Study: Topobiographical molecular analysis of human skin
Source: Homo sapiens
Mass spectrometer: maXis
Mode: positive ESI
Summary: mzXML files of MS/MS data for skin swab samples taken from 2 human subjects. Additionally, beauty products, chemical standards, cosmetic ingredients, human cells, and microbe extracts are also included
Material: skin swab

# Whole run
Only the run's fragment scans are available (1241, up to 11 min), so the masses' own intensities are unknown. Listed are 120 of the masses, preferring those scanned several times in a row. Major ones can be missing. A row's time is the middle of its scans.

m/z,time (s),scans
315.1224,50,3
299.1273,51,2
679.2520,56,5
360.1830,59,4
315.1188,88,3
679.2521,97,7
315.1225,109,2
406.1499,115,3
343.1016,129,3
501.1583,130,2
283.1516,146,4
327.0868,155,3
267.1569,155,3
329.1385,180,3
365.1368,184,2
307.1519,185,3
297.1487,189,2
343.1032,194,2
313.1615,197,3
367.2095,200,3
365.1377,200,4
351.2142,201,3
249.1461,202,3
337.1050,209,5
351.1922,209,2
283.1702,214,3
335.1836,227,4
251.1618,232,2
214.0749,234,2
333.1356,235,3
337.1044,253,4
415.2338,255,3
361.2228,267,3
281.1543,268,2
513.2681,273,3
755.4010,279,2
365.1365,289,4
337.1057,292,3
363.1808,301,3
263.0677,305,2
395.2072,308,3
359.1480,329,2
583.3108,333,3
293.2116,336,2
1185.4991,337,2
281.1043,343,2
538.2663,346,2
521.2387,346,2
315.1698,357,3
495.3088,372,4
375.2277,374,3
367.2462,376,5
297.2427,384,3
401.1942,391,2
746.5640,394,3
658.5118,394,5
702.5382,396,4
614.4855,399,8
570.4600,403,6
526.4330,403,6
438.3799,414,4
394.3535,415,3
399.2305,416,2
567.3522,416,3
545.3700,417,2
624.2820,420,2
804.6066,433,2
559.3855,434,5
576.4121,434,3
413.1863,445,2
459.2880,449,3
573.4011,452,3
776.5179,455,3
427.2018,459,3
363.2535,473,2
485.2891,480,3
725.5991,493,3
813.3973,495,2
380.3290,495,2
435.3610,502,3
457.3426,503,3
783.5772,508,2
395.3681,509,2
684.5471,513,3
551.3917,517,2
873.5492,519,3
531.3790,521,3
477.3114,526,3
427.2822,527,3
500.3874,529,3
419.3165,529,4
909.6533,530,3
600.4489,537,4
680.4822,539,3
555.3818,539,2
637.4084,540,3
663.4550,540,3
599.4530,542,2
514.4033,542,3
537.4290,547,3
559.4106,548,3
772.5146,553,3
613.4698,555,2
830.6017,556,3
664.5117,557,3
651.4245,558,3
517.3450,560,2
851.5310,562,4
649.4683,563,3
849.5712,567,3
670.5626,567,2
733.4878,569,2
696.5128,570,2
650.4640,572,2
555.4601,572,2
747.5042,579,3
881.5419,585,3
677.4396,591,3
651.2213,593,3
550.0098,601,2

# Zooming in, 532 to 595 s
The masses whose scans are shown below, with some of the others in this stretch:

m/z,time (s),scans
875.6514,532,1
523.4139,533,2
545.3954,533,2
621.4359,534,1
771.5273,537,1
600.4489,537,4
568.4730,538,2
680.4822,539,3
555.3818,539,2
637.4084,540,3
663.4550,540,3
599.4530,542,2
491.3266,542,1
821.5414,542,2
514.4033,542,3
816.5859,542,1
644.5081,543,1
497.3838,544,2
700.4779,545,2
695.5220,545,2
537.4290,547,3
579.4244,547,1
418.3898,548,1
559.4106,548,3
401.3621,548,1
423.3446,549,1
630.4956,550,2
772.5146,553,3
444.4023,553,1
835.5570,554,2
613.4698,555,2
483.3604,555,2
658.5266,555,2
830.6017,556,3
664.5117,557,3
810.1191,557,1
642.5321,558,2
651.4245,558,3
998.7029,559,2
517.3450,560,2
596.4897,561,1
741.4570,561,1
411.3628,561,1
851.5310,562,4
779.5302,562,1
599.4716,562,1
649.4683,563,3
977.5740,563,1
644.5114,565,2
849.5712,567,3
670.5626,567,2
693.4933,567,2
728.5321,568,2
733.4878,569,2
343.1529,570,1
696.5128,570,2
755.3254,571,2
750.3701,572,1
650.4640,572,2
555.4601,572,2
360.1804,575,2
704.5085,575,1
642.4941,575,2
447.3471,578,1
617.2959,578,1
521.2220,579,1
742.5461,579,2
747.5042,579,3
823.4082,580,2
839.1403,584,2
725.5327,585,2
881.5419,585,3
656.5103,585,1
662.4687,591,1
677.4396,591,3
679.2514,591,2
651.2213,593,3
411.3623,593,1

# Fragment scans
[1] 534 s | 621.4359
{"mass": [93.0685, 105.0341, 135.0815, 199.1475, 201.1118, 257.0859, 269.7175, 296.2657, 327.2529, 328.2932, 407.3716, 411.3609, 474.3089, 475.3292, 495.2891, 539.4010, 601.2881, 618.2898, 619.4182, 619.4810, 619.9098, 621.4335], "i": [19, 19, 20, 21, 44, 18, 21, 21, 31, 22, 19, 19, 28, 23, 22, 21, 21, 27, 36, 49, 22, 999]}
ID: Likely formula C34H62O8 ([M+Na]+, ion C34H62NaO8+). This ion alone may not settle the call.
Annotated peaks: 621.4335 C34H62NaO8+ (precursor) | 495.2891 C25H44NaO8+ (loss of C9H18) | 475.3292 C25H47O8+ (loss of C9H15Na) | 411.3609 C27H48NaO+ | 327.2529 C19H35O4+ | 201.1118 C10H17O4+ | 199.1475 C15H19+ | 135.0815 C9H11O+ | 105.0341 C7H5O+

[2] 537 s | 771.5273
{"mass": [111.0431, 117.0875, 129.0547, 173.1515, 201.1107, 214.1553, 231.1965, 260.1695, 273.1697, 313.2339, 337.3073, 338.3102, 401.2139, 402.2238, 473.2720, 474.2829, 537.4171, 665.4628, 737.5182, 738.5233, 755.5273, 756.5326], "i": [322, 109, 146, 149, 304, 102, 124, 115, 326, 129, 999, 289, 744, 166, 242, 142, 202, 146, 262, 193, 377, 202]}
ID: Likely formula C42H74O12 ([M+H]+, ion C42H75O12+). This ion alone may not settle the call.
Annotated peaks: 665.4628 C38H65O9+ (loss of C4H10O3) | 537.4171 C32H57O6+ | 473.2720 C24H41O9+ | 401.2139 C20H33O8+ | 337.3073 C22H41O2+ | 313.2339 C18H33O4+ | 273.1697 C14H25O5+ | 231.1965 C13H27O3+ | 201.1107 C10H17O4+ | 173.1515 C10H21O2+ | 129.0547 C6H9O3+ | 111.0431 C6H7O2+

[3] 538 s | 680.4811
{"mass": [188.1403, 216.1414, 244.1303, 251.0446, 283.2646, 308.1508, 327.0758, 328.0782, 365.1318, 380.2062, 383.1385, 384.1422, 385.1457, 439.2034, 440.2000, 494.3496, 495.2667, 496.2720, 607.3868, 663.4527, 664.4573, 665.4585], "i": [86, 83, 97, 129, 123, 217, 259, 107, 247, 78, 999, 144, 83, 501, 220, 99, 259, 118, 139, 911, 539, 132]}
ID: Ion formula probably C42H67NO4P+.
Annotated peaks: 663.4527 C42H64O4P+ (loss of NH3) | 607.3868 C38H56O4P+ (loss of C4H11N) | 495.2667 C30H40O4P+ (loss of C12H27N) | 440.2000 C25H31NO4P+ | 439.2034 C26H32O4P+ | 383.1385 C22H24O4P+ | 251.0446 C12H12O4P+

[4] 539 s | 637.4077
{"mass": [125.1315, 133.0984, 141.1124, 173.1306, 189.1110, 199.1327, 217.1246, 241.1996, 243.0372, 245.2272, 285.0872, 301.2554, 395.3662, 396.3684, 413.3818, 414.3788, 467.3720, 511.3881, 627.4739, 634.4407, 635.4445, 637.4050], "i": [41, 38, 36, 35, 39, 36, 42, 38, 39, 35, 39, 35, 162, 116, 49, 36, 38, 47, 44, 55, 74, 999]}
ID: Ion formula probably C34H62KO8+. This ion alone may not settle the call.

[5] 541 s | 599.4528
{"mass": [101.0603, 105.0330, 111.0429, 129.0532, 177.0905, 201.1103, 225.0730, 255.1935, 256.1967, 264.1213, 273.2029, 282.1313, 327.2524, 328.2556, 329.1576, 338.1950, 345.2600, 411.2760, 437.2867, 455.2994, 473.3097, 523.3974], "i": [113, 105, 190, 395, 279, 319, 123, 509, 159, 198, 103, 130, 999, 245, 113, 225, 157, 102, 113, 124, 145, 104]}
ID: Likely formula C34H62O8 ([M+H]+, ion C34H63O8+). Likely class: Fatty Acyls.
Annotated peaks: 523.3974 C31H55O6+ (loss of C3H8O2) | 473.3097 C25H45O8+ (loss of C9H18) | 455.2994 C25H43O7+ (loss of C9H20O) | 411.2760 C23H39O6+ (loss of C11H24O2) | 345.2600 C19H37O5+ | 329.1576 C16H25O7+ | 327.2524 C19H35O4+ | 273.2029 C15H29O4+ | 255.1935 C15H27O3+ | 225.0730 C11H13O5+ | 201.1103 C10H17O4+ | 177.0905 C11H13O2+ | 129.0532 C6H9O3+ | 111.0429 C6H7O2+ | 105.0330 C7H5O+ | 101.0603 C5H9O2+

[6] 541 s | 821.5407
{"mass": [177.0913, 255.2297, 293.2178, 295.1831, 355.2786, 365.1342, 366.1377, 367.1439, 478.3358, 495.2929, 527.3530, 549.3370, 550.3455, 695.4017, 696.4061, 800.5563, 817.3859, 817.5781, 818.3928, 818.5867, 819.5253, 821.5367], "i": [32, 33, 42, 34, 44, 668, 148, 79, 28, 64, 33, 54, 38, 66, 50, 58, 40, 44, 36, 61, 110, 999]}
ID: Ion formula probably C44H78NaO12+. This ion alone may not settle the call.
Annotated peaks: 821.5367 C44H78NaO12+ (precursor) | 695.4017 C35H60NaO12+ (loss of C9H18) | 295.1831 C15H28NaO4+ | 255.2297 C16H31O2+ | 177.0913 C11H13O2+

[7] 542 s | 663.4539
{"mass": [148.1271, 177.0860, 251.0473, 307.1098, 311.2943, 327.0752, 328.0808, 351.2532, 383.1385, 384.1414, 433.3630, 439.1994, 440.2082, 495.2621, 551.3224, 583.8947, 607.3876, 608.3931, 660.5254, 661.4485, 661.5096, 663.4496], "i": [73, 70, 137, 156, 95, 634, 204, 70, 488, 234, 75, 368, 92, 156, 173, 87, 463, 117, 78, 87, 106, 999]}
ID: The ion is C42H64O4P+. Likely class: Organic phosphoric acids and derivatives.
Annotated peaks: 663.4496 C42H64O4P+ (precursor) | 607.3876 C38H56O4P+ (loss of C4H8) | 551.3224 C34H48O4P+ (loss of C8H16) | 495.2621 C30H40O4P+ (loss of C12H24) | 439.1994 C26H32O4P+ | 383.1385 C22H24O4P+
Chance of each structure for C42H63O4P [M+H]+: Tris(2,4-di-tert-butylphenyl)phosphate, CC(C)(C)c1ccc(OP(=O)(Oc2ccc(C(C)(C)C)cc2C(C)(C)C)Oc2ccc(C(C)(C)C)cc2C(C)(C)C)c(C(C)(C)C)c1: 0.18 | something else: 0.82

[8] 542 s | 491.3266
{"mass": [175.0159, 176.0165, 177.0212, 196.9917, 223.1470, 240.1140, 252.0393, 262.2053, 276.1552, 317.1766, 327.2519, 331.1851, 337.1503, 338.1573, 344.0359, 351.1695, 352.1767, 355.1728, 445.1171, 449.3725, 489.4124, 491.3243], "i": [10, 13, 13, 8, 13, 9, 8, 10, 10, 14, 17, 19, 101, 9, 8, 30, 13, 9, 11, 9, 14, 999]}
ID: Likely formula C27H49O4P ([M+Na]+, ion C27H49NaO4P+). This ion alone may not settle the call.
Annotated peaks: 491.3243 C27H49NaO4P+ (precursor) | 351.1695 C17H29NaO4P+ (loss of C10H20) | 337.1503 C16H27NaO4P+ (loss of C11H22)

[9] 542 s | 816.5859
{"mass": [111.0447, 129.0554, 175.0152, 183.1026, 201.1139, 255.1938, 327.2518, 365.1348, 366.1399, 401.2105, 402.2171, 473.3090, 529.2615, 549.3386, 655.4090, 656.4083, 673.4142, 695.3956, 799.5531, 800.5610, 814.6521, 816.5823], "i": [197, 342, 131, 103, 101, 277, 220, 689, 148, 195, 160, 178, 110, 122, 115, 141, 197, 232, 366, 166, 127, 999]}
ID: Ion formula probably C44H82NO12+. This scan alone may not settle the call.
Annotated peaks: 799.5531 C44H79O12+ (loss of NH3) | 673.4142 C35H61O12+ (loss of C9H21N) | 473.3090 C25H45O8+ | 402.2171 C30H28N+ | 327.2518 C19H35O4+ | 255.1938 C15H27O3+ | 129.0554 C6H9O3+ | 111.0447 C6H7O2+

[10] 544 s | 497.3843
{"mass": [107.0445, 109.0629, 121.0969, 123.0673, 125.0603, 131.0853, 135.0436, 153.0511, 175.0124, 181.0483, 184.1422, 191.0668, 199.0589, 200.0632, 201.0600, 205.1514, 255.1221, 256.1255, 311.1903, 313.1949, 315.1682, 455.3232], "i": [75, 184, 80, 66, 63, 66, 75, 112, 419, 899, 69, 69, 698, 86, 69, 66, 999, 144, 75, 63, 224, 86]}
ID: Likely formula C29H52O6 ([M+H]+, ion C29H53O6+).
Annotated peaks: 255.1221 C13H19O5+ | 199.0589 C9H11O5+ | 181.0483 C9H9O4+ | 135.0436 C8H7O2+ | 131.0853 C10H11+ | 125.0603 C7H9O2+ | 109.0629 C7H9O+

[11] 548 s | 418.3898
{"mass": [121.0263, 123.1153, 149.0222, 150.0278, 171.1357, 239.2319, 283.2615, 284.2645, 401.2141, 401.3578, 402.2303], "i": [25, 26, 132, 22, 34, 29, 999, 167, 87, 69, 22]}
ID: The ion is C24H52NO4+. Some main peaks are unassigned, so the spectrum may be mixed.

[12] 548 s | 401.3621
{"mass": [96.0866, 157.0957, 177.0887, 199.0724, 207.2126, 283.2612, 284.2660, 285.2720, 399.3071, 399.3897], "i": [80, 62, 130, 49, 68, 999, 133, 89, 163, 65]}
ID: The ion is C24H49O4+. Likely class: Fatty Acyls.
Annotated peaks: 283.2612 C18H35O2+ (loss of C6H14O2)
Chance of each structure for C24H48O4 [M+H]+: 2-(2-butoxyethoxy)ethyl hexadecanoate, CCCCCCCCCCCCCCCC(=O)OCCOCCOCCCC: 0.11 | something else: 0.89

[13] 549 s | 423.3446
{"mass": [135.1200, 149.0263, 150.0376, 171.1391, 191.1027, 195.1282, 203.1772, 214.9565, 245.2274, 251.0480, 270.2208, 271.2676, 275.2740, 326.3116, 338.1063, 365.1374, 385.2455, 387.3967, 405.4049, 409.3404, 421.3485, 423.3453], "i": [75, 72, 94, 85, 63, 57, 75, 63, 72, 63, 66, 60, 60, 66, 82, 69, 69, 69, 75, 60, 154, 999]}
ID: The ion is C24H48NaO4+. This ion alone may not settle the call.

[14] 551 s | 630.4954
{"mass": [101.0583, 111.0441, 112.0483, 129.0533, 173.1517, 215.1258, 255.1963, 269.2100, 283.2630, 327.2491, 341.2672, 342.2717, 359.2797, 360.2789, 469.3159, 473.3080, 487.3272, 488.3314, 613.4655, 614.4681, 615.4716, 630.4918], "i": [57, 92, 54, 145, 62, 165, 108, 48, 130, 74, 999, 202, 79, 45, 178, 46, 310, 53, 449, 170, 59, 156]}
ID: Likely formula C35H64O8 ([M+NH4]+, ion C35H68NO8+).
Annotated peaks: 630.4918 C35H68NO8+ (precursor) | 613.4655 C35H65O8+ (loss of NH3) | 487.3272 C26H47O8+ (loss of C9H21N) | 473.3080 C25H45O8+ (loss of C10H23N) | 359.2797 C20H39O5+ | 341.2672 C20H37O4+ | 327.2491 C19H35O4+ | 283.2630 C18H35O2+ | 269.2100 C16H29O3+ | 215.1258 C11H19O4+ | 173.1517 C10H21O2+ | 129.0533 C6H9O3+ | 111.0441 C6H7O2+ | 101.0583 C5H9O2+

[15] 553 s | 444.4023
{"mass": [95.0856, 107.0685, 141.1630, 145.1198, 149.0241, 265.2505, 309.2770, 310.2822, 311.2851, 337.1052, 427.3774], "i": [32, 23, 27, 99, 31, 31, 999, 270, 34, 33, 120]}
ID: The ion is C26H54NO4+. Some main peaks are unassigned, so the spectrum may be mixed.

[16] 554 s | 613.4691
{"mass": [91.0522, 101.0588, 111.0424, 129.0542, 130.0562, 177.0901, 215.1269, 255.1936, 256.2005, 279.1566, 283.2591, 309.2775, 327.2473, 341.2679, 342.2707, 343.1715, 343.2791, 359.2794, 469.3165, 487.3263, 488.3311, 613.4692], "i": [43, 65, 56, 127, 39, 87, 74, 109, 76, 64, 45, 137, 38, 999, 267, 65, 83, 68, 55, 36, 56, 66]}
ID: Elutes with scan 14, and together they fit one molecule, C35H64O8, as [M+NH4]+ there and [M+H]+ here. The ion is then C35H65O8+.
Annotated peaks: 613.4692 C35H65O8+ (precursor) | 469.3165 C26H45O7+ (loss of C9H20O) | 359.2794 C20H39O5+ | 343.2791 C20H39O4+ | 343.1715 C17H27O7+ | 341.2679 C20H37O4+ | 309.2775 C20H37O2+ | 283.2591 C18H35O2+ | 279.1566 C16H23O4+ | 255.1936 C15H27O3+ | 215.1269 C11H19O4+ | 177.0901 C11H13O2+ | 129.0542 C6H9O3+ | 111.0424 C6H7O2+ | 101.0588 C5H9O2+ | 91.0522 C7H7+

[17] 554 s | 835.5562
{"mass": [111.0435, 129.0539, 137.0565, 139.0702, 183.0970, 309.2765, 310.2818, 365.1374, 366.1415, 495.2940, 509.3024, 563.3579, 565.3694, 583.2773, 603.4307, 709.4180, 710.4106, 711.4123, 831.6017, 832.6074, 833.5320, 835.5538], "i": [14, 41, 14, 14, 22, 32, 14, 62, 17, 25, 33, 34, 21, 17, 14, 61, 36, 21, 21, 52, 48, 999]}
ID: Likely formula C45H80O12 ([M+Na]+, ion C45H80NaO12+). This ion alone may not settle the call.
Annotated peaks: 835.5538 C45H80NaO12+ (precursor) | 183.0970 C8H16NaO3+ | 137.0565 C6H10NaO2+ | 129.0539 C6H9O3+ | 111.0435 C6H7O2+

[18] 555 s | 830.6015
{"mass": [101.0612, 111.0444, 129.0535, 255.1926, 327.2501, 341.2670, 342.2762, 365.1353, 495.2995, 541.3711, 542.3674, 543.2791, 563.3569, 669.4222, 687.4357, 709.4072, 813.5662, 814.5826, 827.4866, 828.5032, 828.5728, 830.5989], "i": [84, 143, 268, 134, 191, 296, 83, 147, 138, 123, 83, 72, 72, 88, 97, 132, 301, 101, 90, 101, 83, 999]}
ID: Elutes with scan 17, and the two masses fit one molecule, C45H80O12, as [M+Na]+ there and [M+NH4]+ here. So this ion is probably C45H84NO12+.
Annotated peaks: 830.5989 C45H84NO12+ (precursor) | 813.5662 C45H81O12+ (loss of NH3) | 687.4357 C36H63O12+ (loss of C9H21N) | 542.3674 C29H52NO8+ | 541.3711 C30H53O8+ | 365.1353 C22H21O5+ | 342.2762 C23H36NO+ | 341.2670 C20H37O4+ | 327.2501 C19H35O4+ | 255.1926 C15H27O3+ | 129.0535 C6H9O3+ | 111.0444 C6H7O2+

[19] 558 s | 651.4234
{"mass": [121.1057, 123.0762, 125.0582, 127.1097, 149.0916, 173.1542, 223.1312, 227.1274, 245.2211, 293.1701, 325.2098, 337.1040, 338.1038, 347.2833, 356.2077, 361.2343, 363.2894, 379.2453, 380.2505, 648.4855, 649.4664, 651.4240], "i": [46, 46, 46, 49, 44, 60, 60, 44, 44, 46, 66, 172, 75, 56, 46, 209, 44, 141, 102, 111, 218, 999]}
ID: Ion formula probably C35H64KO8+. This ion alone may not settle the call.

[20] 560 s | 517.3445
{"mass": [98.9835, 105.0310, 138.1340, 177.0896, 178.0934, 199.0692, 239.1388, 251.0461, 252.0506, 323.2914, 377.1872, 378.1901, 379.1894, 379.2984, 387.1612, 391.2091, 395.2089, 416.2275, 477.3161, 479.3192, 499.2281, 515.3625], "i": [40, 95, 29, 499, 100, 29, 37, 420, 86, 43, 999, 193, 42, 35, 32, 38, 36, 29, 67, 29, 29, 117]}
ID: Ion formula probably C31H50O4P+.
Annotated peaks: 377.1872 C21H30O4P+ (loss of C10H20) | 105.0310 C7H5O+ | 98.9835 H4O4P+

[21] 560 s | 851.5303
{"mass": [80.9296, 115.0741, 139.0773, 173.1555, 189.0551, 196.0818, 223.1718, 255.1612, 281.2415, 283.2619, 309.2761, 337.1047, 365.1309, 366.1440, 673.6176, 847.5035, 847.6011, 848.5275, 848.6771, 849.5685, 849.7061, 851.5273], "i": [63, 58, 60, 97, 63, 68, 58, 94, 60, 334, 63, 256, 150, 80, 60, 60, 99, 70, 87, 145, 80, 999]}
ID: Ion formula probably C45H80KO12+. This ion alone may not settle the call.

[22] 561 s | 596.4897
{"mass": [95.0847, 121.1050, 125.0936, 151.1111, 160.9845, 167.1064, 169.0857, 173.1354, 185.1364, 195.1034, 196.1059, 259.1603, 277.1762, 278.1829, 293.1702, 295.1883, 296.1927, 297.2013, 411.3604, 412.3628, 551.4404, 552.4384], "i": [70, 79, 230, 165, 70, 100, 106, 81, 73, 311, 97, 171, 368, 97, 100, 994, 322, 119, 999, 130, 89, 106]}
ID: Ion formula probably C35H66NO6+. This scan alone may not settle the call.
Annotated peaks: 297.2013 C17H29O4+ | 295.1883 C17H27O4+ | 293.1702 C17H25O4+ | 277.1762 C17H25O3+ | 169.0857 C9H13O3+ | 167.1064 C10H15O2+ | 151.1111 C10H15O+ | 125.0936 C8H13O+ | 95.0847 C7H11+

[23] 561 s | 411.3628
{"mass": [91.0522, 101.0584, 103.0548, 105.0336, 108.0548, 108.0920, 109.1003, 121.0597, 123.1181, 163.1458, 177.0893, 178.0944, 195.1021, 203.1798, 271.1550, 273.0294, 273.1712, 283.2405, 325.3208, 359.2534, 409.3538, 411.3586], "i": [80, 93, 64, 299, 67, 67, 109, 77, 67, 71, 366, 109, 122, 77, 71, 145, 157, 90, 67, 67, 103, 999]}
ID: Ion formula probably C29H47O+. Possibly formed in the source.

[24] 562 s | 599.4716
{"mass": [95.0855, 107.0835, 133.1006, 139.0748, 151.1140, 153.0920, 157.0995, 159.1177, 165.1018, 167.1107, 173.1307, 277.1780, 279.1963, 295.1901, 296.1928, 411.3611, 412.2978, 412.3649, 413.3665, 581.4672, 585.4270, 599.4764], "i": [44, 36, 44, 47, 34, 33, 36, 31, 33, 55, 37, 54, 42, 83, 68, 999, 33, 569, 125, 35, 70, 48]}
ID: Ion formula probably C38H63O5+. This scan alone may not settle the call.
Annotated peaks: 411.3611 C29H47O+ (loss of C9H16O4) | 295.1901 C17H27O4+ | 279.1963 C17H27O3+ | 277.1780 C17H25O3+ | 139.0748 C8H11O2+ | 133.1006 C10H13+ | 95.0855 C7H11+

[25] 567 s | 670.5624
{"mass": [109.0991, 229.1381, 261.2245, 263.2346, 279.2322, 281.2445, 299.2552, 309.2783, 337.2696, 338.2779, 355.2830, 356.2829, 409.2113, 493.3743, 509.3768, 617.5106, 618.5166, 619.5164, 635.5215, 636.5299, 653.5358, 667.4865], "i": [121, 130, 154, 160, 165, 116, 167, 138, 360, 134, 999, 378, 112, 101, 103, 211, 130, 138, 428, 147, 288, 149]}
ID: Ion formula probably C39H76NO7+.
Annotated peaks: 653.5358 C39H73O7+ (loss of NH3) | 635.5215 C39H71O6+ (loss of H2O + NH3) | 617.5106 C39H69O5+ (loss of 2 H2O + NH3) | 355.2830 C21H39O4+ | 337.2696 C21H37O3+ | 309.2783 C20H37O2+ | 299.2552 C18H35O3+ | 281.2445 C18H33O2+ | 279.2322 C18H31O2+ | 263.2346 C18H31O+ | 109.0991 C8H13+

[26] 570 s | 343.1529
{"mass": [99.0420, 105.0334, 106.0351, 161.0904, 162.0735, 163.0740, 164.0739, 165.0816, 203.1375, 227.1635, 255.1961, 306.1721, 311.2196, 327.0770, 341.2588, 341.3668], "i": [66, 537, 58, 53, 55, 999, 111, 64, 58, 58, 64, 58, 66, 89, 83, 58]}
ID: Likely Di(propylene glycol) dibenzoate, CC(COCC(C)OC(=O)c1ccccc1)OC(=O)c1ccccc1 or a close isomer (C20H22O5, [M+H]+). Likely class: Benzene and substituted derivatives. This scan alone may not settle the call.
Annotated peaks: 163.0740 C10H11O2+ (loss of C10H12O3) | 105.0334 C7H5O+ | 99.0420 C5H7O2+
Chance of each structure for C20H22O5 [M+H]+: Di(propylene glycol) dibenzoate, CC(COCC(C)OC(=O)c1ccccc1)OC(=O)c1ccccc1: 0.35 | 2-(2-benzoyloxypropoxy)propyl benzoate, CC(COC(=O)c1ccccc1)OCC(C)OC(=O)c1ccccc1: 0.08 | 3-(3-benzoyloxypropoxy)propyl benzoate, O=C(OCCCOCCCOC(=O)c1ccccc1)c1ccccc1: 0.07 | 2-(1-benzoyloxypropan-2-yloxy)propyl benzoate, CC(COC(=O)c1ccccc1)OC(C)COC(=O)c1ccccc1: 0.06 | something else: 0.44

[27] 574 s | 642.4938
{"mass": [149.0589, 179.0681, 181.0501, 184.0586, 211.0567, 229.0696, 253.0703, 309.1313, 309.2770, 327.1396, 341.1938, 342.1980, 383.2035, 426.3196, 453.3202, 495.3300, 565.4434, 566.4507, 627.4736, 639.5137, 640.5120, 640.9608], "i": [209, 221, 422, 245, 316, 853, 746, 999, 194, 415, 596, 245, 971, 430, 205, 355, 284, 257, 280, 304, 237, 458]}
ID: Ion formula probably C36H68NO8+. This scan alone may not settle the call.
Annotated peaks: 565.4434 C34H61O6+ (loss of C2H7NO2) | 453.3202 C26H45O6+ (loss of C10H23NO2) | 426.3196 C24H44NO5+ | 341.1938 C18H29O6+ | 309.2770 C20H37O2+ | 309.1313 C16H21O6+ | 253.0703 C12H13O6+ | 229.0696 C10H13O6+ | 211.0567 C10H11O5+ | 184.0586 C8H10NO4+ | 181.0501 C9H9O4+ | 179.0681 C10H11O3+ | 149.0589 C9H9O2+

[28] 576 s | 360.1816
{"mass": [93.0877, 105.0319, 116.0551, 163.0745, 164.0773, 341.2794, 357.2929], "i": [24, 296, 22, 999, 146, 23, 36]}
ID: Likely Di(propylene glycol) dibenzoate, CC(COCC(C)OC(=O)c1ccccc1)OC(=O)c1ccccc1 or a close isomer (C20H22O5, [M+NH4]+). Likely class: Benzene and substituted derivatives.
Annotated peaks: 163.0745 C10H11O2+ (loss of C10H15NO3) | 105.0319 C7H5O+
Chance of each structure for C20H22O5 [M+NH4]+: Di(propylene glycol) dibenzoate, CC(COCC(C)OC(=O)c1ccccc1)OC(=O)c1ccccc1: 0.34 | 2-(2-benzoyloxypropoxy)propyl benzoate, CC(COC(=O)c1ccccc1)OCC(C)OC(=O)c1ccccc1: 0.14 | 2-(1-benzoyloxypropan-2-yloxy)propyl benzoate, CC(COC(=O)c1ccccc1)OC(C)COC(=O)c1ccccc1: 0.06 | 3-(3-benzoyloxypropoxy)propyl benzoate, O=C(OCCCOCCCOC(=O)c1ccccc1)c1ccccc1: 0.04 | something else: 0.42

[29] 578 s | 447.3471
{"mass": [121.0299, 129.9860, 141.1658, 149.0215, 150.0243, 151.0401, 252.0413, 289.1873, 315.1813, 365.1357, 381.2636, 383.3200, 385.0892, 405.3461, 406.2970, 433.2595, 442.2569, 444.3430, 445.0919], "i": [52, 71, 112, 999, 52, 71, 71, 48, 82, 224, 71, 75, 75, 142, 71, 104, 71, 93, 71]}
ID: The ion is C28H47O4+. Likely class: Benzene and substituted derivatives.
Annotated peaks: 149.0215 C8H5O3+

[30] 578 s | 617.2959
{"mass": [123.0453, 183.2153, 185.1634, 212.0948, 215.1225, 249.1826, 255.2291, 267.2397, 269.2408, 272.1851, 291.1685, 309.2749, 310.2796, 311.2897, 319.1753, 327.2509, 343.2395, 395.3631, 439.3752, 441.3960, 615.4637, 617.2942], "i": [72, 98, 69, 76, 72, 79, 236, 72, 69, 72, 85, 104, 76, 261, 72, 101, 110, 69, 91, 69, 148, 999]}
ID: Ion formula probably C31H46NaO11+. This ion alone may not settle the call.

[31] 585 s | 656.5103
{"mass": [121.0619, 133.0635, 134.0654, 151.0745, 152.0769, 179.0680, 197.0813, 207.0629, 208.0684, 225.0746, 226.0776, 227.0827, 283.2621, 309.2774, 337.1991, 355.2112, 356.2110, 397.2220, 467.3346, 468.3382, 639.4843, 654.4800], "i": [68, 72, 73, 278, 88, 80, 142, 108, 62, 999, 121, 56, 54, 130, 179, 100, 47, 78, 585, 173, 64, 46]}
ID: Ion formula probably C37H70NO8+. This scan alone may not settle the call.
Annotated peaks: 639.4843 C37H67O8+ (loss of NH3) | 467.3346 C27H47O6+ (loss of C10H23NO2) | 355.2112 C19H31O6+ | 337.1991 C19H29O5+ | 309.2774 C20H37O2+ | 283.2621 C18H35O2+ | 225.0746 C11H13O5+ | 207.0629 C11H11O4+ | 197.0813 C10H13O4+ | 179.0680 C10H11O3+ | 151.0745 C9H11O2+ | 133.0635 C9H9O+

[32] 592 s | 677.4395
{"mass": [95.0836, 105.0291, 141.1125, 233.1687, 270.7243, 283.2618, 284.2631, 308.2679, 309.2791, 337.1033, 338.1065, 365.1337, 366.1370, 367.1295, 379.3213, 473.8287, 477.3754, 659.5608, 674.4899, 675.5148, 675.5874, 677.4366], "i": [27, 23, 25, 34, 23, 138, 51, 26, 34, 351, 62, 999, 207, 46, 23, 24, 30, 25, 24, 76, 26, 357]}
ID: Ion formula probably C37H66KO8+. This ion alone may not settle the call.
Annotated peaks: 677.4366 C37H66KO8+ (precursor) | 283.2618 C18H35O2+

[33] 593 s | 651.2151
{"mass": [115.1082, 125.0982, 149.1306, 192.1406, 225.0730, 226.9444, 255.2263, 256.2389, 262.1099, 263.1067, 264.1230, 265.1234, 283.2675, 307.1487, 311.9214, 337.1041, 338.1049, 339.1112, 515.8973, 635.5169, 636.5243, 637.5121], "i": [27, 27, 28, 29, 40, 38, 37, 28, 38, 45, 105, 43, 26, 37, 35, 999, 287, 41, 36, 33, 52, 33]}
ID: Ion formula probably C36H36NaO10+. This scan alone may not settle the call.

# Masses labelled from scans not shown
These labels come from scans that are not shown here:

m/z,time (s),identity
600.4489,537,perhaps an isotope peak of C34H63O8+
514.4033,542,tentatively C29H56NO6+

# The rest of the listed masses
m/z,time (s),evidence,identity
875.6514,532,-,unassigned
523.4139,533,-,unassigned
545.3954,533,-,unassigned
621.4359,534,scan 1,probably C34H62O8 [M+Na]+
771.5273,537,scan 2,probably C42H74O12 [M+H]+
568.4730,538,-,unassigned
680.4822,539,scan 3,tentatively C42H67NO4P+
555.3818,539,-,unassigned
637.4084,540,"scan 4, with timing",probably [M+K]+ of the molecule that gives 599.4530 (C34H62O8)
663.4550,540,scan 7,C42H64O4P+
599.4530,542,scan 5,probably C34H62O8 [M+H]+
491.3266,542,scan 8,probably C27H49O4P [M+Na]+
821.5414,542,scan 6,tentatively C44H78NaO12+
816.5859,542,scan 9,tentatively C44H82NO12+
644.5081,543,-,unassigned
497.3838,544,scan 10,probably C29H52O6 [M+H]+
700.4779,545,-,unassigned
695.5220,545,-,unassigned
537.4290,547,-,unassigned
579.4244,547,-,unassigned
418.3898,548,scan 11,probably C24H52NO4+ (the spectrum may be mixed)
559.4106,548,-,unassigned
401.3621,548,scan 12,C24H49O4+
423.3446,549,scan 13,probably C24H48NaO4+
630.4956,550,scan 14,probably C35H64O8 [M+NH4]+
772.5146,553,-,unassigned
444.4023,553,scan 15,probably C26H54NO4+ (the spectrum may be mixed)
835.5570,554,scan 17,probably C45H80O12 [M+Na]+
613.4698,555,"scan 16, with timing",probably [M+H]+ of the molecule that gives 630.4956 (C35H64O8)
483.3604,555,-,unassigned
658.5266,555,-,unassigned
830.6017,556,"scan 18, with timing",probably [M+NH4]+ of the molecule that gives 835.5570 (C45H80O12)
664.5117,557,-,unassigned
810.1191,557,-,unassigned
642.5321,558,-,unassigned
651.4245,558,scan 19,tentatively C35H64KO8+
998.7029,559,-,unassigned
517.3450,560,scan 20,tentatively C31H50O4P+
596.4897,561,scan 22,tentatively C35H66NO6+
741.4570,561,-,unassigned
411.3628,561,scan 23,tentatively C29H47O+
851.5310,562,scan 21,tentatively C45H80KO12+
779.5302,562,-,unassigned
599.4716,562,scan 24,tentatively C38H63O5+
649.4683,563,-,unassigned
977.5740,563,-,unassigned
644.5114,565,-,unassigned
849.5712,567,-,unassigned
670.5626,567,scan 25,tentatively C39H76NO7+
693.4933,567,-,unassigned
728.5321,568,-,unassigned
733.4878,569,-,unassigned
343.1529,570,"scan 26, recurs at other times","likely Di(propylene glycol) dibenzoate or an isomer, C20H22O5 [M+H]+, usually a lab contaminant (perhaps background, or a peak's tail)"
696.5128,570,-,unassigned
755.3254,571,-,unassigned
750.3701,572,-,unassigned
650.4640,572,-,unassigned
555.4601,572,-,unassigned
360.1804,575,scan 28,"likely Di(propylene glycol) dibenzoate or an isomer, C20H22O5 [M+NH4]+, usually a lab contaminant"
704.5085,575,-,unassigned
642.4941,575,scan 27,tentatively C36H68NO8+
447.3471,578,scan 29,C28H47O4+
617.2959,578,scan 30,tentatively C31H46NaO11+
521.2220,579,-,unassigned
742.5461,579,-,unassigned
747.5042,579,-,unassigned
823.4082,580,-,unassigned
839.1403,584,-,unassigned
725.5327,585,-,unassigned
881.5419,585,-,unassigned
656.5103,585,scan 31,tentatively C37H70NO8+
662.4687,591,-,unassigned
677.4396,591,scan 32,tentatively C37H66KO8+
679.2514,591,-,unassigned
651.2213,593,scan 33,tentatively C36H36NaO10+
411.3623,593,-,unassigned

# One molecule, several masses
- At 542 s, 2 masses probably come from one molecule, C34H62O8: 599.4530 [M+H]+ and 637.4084 [M+K]+.
- At 550 s, 2 masses probably come from one molecule, C35H64O8: 630.4956 [M+NH4]+ and 613.4698 [M+H]+.
- At 554 s, 2 masses probably come from one molecule, C45H80O12: 835.5570 [M+Na]+ and 830.6017 [M+NH4]+.